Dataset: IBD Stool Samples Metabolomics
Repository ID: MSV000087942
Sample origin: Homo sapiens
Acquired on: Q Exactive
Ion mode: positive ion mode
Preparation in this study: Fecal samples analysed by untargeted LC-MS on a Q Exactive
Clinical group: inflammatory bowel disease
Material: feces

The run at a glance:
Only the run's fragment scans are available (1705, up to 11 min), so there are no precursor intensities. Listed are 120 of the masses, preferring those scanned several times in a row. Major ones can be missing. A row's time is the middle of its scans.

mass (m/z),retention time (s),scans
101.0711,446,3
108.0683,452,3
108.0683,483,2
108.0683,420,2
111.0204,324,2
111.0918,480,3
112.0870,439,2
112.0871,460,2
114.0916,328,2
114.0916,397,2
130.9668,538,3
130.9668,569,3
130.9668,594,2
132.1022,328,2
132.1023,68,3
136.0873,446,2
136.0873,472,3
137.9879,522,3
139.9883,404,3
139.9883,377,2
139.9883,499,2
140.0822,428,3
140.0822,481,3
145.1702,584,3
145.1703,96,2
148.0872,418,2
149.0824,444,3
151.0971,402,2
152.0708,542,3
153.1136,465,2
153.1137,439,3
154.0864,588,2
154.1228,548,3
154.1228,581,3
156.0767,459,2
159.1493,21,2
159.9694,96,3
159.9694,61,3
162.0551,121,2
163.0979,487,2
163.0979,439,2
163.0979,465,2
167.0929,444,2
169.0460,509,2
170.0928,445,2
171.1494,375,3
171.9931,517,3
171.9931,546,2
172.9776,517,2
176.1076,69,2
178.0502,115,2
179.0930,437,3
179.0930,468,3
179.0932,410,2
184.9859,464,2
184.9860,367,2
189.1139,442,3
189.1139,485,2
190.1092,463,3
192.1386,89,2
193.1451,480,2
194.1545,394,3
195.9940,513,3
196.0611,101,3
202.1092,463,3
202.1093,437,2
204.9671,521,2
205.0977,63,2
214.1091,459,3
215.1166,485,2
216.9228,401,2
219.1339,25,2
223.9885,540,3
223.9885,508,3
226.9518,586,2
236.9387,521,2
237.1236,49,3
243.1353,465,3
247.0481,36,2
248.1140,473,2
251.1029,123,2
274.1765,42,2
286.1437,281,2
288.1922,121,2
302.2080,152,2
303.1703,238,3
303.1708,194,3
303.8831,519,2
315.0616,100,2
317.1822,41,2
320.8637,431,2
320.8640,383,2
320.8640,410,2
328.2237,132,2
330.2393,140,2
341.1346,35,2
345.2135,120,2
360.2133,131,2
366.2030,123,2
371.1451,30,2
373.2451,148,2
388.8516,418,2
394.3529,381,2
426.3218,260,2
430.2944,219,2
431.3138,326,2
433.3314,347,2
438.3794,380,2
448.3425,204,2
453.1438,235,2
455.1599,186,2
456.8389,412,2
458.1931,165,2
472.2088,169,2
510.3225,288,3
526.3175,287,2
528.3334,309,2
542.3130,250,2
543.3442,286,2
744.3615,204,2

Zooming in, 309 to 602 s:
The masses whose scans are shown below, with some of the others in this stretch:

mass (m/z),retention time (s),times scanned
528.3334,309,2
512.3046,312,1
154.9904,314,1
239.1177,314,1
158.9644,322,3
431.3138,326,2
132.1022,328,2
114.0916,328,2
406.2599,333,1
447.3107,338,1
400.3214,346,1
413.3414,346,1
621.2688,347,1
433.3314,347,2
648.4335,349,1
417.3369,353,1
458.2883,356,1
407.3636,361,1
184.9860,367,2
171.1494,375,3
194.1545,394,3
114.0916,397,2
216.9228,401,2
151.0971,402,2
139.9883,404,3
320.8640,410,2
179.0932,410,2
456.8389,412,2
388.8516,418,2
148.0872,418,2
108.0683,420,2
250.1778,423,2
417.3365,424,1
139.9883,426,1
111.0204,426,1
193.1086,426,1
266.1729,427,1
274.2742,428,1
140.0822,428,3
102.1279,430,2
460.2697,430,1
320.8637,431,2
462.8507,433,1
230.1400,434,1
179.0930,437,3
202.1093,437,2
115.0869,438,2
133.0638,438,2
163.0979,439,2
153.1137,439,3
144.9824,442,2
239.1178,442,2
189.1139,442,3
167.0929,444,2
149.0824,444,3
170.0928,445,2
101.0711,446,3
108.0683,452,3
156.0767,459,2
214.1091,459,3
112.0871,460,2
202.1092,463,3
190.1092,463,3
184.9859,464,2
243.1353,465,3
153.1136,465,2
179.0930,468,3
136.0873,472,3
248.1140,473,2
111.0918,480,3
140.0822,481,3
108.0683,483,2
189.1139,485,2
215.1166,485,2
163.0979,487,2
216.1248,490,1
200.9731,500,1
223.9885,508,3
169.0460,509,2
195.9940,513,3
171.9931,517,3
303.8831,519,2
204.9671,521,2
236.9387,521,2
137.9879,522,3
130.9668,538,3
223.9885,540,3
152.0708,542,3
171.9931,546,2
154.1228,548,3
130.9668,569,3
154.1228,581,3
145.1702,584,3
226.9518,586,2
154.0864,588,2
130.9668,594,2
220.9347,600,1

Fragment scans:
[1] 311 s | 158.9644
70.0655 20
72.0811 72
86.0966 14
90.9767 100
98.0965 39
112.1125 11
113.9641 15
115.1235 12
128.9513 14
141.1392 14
No confident formula. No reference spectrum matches.

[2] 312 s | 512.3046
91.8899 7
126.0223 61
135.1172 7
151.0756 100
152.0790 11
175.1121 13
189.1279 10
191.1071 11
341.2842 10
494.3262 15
Peaks explained: 175.1121 C12H15O+, 151.0756 C9H11O2+, 126.0223 C2H8NO3S+. Likely formula C27H45NO6S ([M+H]+, ion C27H46NO6S+).
Chance of each structure for C27H45NO6S [M+H]+: 0.17 Cc1c(O)cc2c(c1C)OC(C)(CCCC(C)CCCC(C)CCC(=O)NCCS(=O)(=O)O)CC2 (in silico) | 0.83 other

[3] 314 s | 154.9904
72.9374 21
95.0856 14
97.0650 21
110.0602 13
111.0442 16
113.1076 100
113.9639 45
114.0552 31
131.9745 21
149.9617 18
No confident formula. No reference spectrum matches.

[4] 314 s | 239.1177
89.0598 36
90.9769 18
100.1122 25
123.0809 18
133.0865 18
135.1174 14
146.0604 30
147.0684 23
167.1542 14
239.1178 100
Best ion formula, uncertain: C15H15N2O+. This scan alone may not settle the call.

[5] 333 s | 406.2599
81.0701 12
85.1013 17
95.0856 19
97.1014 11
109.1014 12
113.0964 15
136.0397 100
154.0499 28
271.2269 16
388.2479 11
Assigned product ions: 271.2269 C16H31O3+, 154.0499 C7H8NO3+, 136.0397 C7H6NO2+, 113.0964 C7H13O+, 95.0856 C7H11+, 85.1013 C6H13+. Likely formula C23H35NO5 ([M+H]+, ion C23H36NO5+). Likely class: Benzene and substituted derivatives.

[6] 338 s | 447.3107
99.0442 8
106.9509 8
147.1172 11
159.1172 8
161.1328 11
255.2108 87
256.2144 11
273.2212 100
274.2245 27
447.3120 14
Fragments: 273.2212 C19H29O+, 255.2108 C19H27+. Likely formula C27H42O5 ([M+H]+, ion C27H43O5+).

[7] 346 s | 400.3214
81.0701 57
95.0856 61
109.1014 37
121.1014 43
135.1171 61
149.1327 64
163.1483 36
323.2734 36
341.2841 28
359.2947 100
Fragment formulas: 359.2947 C24H39O2+, 149.1327 C11H17+. The ion is C26H42NO2+. Likely class: Steroids and steroid derivatives.

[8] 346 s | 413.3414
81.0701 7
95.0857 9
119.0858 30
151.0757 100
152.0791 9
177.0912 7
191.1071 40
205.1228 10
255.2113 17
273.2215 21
Assigned product ions: 273.2215 C19H29O+, 191.1071 C12H15O2+, 151.0757 C9H11O2+, 119.0858 C9H11+. The ion is C28H45O2+. Likely class: Prenol lipids.

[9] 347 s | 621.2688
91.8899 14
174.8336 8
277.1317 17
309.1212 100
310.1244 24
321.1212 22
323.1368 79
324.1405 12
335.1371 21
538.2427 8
Assigned product ions: 323.1368 C17H20N2NaO3+, 309.1212 C16H18N2NaO3+. Best ion formula, uncertain: C34H38N4NaO6+. Likely class: Tetrapyrroles and derivatives.

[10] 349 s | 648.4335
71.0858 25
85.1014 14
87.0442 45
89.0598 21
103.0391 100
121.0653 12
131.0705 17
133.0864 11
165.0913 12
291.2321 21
Fragments: 103.0391 C4H7O3+, 87.0442 C4H7O2+, 71.0858 C5H11+. Likely formula C33H58O11 ([M+NH4]+, ion C33H62NO11+).
Chance of each structure for C33H58O11 [M+NH4]+: 0.11 CCCCCCCCCc1ccc(OCCOCCOCCOCCOCCOCCOCCOCCOCC(=O)O)cc1 (in silico) | 0.05 CCC(C)CCC(CC)c1ccc(OCCOCCOCCOCCOCCOCCOCCOCCOCC(=O)O)cc1 | 0.84 other

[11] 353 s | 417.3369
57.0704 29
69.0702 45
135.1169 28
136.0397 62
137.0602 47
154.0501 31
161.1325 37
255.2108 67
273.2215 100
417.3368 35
Peaks explained: 273.2215 C19H29O+, 255.2108 C19H27+, 161.1325 C12H17+, 137.0602 C8H9O2+, 69.0702 C5H9+, 57.0704 C4H9+. Tigogenin, CC1CCC2(OC1)OC1CC3C4CCC5CC(O)CCC5(C)C4CCC3(C)C1C2C or a close isomer (C27H44O3, [M+H]+).
Chance of each structure for C27H44O3 [M+H]+: 0.48 Tigogenin, CC1CCC2(OC1)OC1CC3C4CCC5CC(O)CCC5(C)C4CCC3(C)C1C2C | 0.11 CC1CCC2(OC1)OC1CC3C4CCC5CCC(O)CC5(C)C4CCC3(C)C1C2C | 0.07 CC1=C(CCC(C)CO)OC2CC3C4CCC5CC(O)CCC5(C)C4CCC3(C)C12 | 0.06 CC1COC2(CC3C(CC4C5CCC6CC(O)CCC6(C)C5CCC34C)O2)C(C)C1 | 0.05 CC1CCC2(OC1)OC1CC3C4CCC5CCCCC5(C)C4CC(O)C3(C)C1C2C | 0.23 other

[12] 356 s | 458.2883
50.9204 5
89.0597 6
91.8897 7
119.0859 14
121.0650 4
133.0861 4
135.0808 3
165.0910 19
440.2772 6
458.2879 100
Likely formula C25H41NO5 ([M+Na]+, ion C25H41NNaO5+). Likely class: Benzene and substituted derivatives. Another ion of the same compound would help confirm this.

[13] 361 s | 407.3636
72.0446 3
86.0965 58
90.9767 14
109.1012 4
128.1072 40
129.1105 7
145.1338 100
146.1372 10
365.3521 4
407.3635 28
Likely formula C25H46N2O2 ([M+H]+, ion C25H47N2O2+). Likely class: Carboximidic acids and derivatives.

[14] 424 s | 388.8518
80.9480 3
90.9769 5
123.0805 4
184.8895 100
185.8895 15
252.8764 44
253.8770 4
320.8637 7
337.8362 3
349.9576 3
Likely inorganic or metal-containing ion.

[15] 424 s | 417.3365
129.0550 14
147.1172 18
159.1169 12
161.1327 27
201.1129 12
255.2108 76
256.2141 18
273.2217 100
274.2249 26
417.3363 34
Assigned product ions: 273.2217 C19H29O+, 255.2108 C19H27+. Level 3: C27H44O3 | [M+H]+ | Tigogenin or isomer | CC1CCC2(OC1)OC1CC3C4CCC5CC(O)CCC5(C)C4CCC3(C)C1C2C. (Prenol lipids)

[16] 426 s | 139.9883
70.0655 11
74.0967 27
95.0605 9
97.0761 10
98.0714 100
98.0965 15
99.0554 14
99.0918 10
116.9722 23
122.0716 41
No confident formula. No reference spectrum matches.

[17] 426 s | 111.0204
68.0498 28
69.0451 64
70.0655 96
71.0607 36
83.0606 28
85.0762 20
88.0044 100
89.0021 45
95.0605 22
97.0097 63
No confident formula. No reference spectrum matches.

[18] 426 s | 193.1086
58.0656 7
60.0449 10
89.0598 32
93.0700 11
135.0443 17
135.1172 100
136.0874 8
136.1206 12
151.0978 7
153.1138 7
By mass alone: 153.1138 C7H13N4+, 136.0874 C7H10N3+, 135.1172 C10H15+, 89.0598 C4H9O2+, 60.0449 C2H6NO+. No confident formula. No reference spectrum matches.

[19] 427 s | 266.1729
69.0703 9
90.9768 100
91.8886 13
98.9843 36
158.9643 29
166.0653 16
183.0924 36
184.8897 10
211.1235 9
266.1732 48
Best ion formula, uncertain: C13H25NNaO3+. Another ion of the same compound would help confirm this. Much of the strong signal is not assigned to this ion.

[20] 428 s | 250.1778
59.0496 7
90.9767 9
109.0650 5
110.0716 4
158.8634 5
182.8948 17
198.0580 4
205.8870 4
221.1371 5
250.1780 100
The ion is C13H25NNaO2+. Another ion of the same compound would help confirm this.

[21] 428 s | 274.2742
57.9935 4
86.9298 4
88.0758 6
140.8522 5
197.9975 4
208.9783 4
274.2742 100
The ion is C16H36NO2+.

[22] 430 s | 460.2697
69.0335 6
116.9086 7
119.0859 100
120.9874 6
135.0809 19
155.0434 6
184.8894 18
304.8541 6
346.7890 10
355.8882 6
By mass alone: 135.0809 C9H11O+, 119.0859 C9H11+, 69.0335 C4H5O+. Tentative formulas, best first: C26H38NO6+, score 0.25. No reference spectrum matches.

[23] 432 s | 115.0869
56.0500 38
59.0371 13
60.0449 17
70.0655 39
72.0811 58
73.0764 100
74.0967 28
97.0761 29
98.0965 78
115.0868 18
Mass differences fit H2O to 97.0761, C2H2O to 73.0764, HNCO to 72.0811, CH3NO to 70.0655. Peaks explained: 73.0764 C3H9N2+, 72.0811 C4H10N+. Likely formula C5H10N2O ([M+H]+, ion C5H11N2O+).

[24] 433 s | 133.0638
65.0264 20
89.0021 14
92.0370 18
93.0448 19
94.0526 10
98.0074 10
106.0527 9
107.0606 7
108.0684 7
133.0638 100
Mass differences fit HCN to 106.0527. By mass alone: 93.0448 C5H5N2+. No confident formula. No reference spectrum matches.

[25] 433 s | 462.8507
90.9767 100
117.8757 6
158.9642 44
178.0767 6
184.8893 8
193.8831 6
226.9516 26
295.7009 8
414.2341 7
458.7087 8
Likely salt cluster ion: C4H8O10Cl2Na6K+.

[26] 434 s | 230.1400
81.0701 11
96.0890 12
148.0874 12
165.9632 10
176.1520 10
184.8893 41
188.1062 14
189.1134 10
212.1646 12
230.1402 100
Best ion formula, uncertain: C12H16N5+. Another ion of the same compound would help confirm this.

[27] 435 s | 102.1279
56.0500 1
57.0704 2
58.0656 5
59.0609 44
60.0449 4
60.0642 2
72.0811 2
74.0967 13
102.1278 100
Mass differences fit C2H4 to 74.0967. Fragment formulas: 74.0967 C4H12N+, 72.0811 C4H10N+, 58.0656 C3H8N+, 57.0704 C4H9+. The ion is C6H16N+.

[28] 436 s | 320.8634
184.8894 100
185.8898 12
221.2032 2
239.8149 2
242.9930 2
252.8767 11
Likely inorganic or metal-containing ion.

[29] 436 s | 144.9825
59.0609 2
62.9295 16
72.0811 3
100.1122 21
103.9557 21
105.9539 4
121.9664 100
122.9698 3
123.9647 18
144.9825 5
Likely inorganic or metal-containing ion.

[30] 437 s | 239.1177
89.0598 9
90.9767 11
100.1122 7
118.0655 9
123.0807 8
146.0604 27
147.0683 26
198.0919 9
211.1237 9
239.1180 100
Mass differences fit CO to 211.1237. The ion is C15H15N2O+. This scan alone may not settle the call.

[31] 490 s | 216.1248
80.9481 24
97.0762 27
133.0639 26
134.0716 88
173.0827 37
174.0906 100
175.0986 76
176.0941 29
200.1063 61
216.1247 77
Best ion formula, uncertain: C11H14N5+. Another ion of the same compound would help confirm this.

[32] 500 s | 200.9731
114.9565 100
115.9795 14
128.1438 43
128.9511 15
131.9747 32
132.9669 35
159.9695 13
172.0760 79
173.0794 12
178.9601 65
Likely inorganic or metal-containing ion.

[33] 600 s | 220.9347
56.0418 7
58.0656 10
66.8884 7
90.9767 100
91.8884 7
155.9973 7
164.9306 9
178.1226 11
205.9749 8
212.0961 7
Likely inorganic or metal-containing ion.

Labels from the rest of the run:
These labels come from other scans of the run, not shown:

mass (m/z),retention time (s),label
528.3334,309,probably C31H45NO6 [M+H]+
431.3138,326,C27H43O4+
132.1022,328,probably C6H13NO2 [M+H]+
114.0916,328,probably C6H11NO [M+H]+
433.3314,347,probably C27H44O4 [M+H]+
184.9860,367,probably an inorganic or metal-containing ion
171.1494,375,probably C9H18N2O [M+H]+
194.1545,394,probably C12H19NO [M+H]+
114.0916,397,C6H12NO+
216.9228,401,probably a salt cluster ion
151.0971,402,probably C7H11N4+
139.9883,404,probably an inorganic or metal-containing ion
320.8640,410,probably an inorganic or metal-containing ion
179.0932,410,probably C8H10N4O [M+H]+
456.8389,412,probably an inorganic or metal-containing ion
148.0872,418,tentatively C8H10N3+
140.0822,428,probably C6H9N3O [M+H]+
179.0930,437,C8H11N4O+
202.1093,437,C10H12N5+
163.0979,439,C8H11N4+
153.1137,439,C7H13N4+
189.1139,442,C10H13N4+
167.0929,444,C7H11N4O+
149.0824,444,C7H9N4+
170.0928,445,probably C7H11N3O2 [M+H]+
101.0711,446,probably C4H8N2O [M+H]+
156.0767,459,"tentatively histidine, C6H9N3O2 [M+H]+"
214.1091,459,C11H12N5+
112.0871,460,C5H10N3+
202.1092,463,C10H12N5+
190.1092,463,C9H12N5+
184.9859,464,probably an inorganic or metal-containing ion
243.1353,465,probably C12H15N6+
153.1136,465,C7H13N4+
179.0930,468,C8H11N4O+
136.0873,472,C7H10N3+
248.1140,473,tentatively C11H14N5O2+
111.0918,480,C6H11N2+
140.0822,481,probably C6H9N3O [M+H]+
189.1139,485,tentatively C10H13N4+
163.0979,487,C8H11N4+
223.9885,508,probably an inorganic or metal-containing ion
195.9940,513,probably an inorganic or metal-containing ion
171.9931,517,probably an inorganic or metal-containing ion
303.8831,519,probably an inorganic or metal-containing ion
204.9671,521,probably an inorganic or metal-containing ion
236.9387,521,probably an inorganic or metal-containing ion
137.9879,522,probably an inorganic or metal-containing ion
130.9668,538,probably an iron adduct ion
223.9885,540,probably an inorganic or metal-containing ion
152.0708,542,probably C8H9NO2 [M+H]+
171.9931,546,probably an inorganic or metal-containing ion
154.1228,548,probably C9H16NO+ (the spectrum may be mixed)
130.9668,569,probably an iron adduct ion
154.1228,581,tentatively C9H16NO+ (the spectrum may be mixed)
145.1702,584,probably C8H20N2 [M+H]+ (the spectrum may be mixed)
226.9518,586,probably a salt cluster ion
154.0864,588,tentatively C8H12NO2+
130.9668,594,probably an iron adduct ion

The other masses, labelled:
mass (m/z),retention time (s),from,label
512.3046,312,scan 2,probably C27H45NO6S [M+H]+
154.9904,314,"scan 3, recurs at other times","not assigned (perhaps background, or a peak's tail)"
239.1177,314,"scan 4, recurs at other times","tentatively C15H15N2O+ (perhaps background, or a peak's tail)"
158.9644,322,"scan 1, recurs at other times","not assigned (perhaps background, or a peak's tail)"
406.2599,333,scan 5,probably C23H35NO5 [M+H]+
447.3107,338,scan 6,probably C27H42O5 [M+H]+
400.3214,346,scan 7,C26H42NO2+
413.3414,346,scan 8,C28H45O2+
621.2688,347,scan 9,tentatively C34H38N4NaO6+
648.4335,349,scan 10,probably C33H58O11 [M+NH4]+
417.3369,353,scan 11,"Tigogenin or an isomer, C27H44O3 [M+H]+"
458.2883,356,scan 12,probably C25H41NO5 [M+Na]+
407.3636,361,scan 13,probably C25H46N2O2 [M+H]+
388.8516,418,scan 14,probably an inorganic or metal-containing ion
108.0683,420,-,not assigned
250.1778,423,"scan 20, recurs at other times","probably C13H25NNaO2+ (perhaps background, or a peak's tail)"
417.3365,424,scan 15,"tentatively Tigogenin or an isomer, C27H44O3 [M+H]+"
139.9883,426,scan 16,not assigned
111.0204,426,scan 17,not assigned
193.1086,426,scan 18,not assigned
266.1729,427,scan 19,tentatively C13H25NNaO3+ (the spectrum may be mixed)
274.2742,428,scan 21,probably C16H36NO2+
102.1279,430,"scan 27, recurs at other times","probably C6H16N+ (perhaps background, or a peak's tail)"
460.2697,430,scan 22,not assigned
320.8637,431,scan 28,probably an inorganic or metal-containing ion
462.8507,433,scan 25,probably a salt cluster ion
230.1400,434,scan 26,tentatively C12H16N5+
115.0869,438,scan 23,probably C5H10N2O [M+H]+
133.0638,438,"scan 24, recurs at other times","not assigned (perhaps background, or a peak's tail)"
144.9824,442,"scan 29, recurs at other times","probably an inorganic or metal-containing ion (perhaps background, or a peak's tail)"
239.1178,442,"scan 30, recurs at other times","probably C15H15N2O+ (perhaps background, or a peak's tail)"
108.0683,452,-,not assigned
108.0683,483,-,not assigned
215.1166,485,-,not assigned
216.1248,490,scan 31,tentatively C11H14N5+
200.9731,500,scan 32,probably an inorganic or metal-containing ion
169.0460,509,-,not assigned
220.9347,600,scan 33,probably an inorganic or metal-containing ion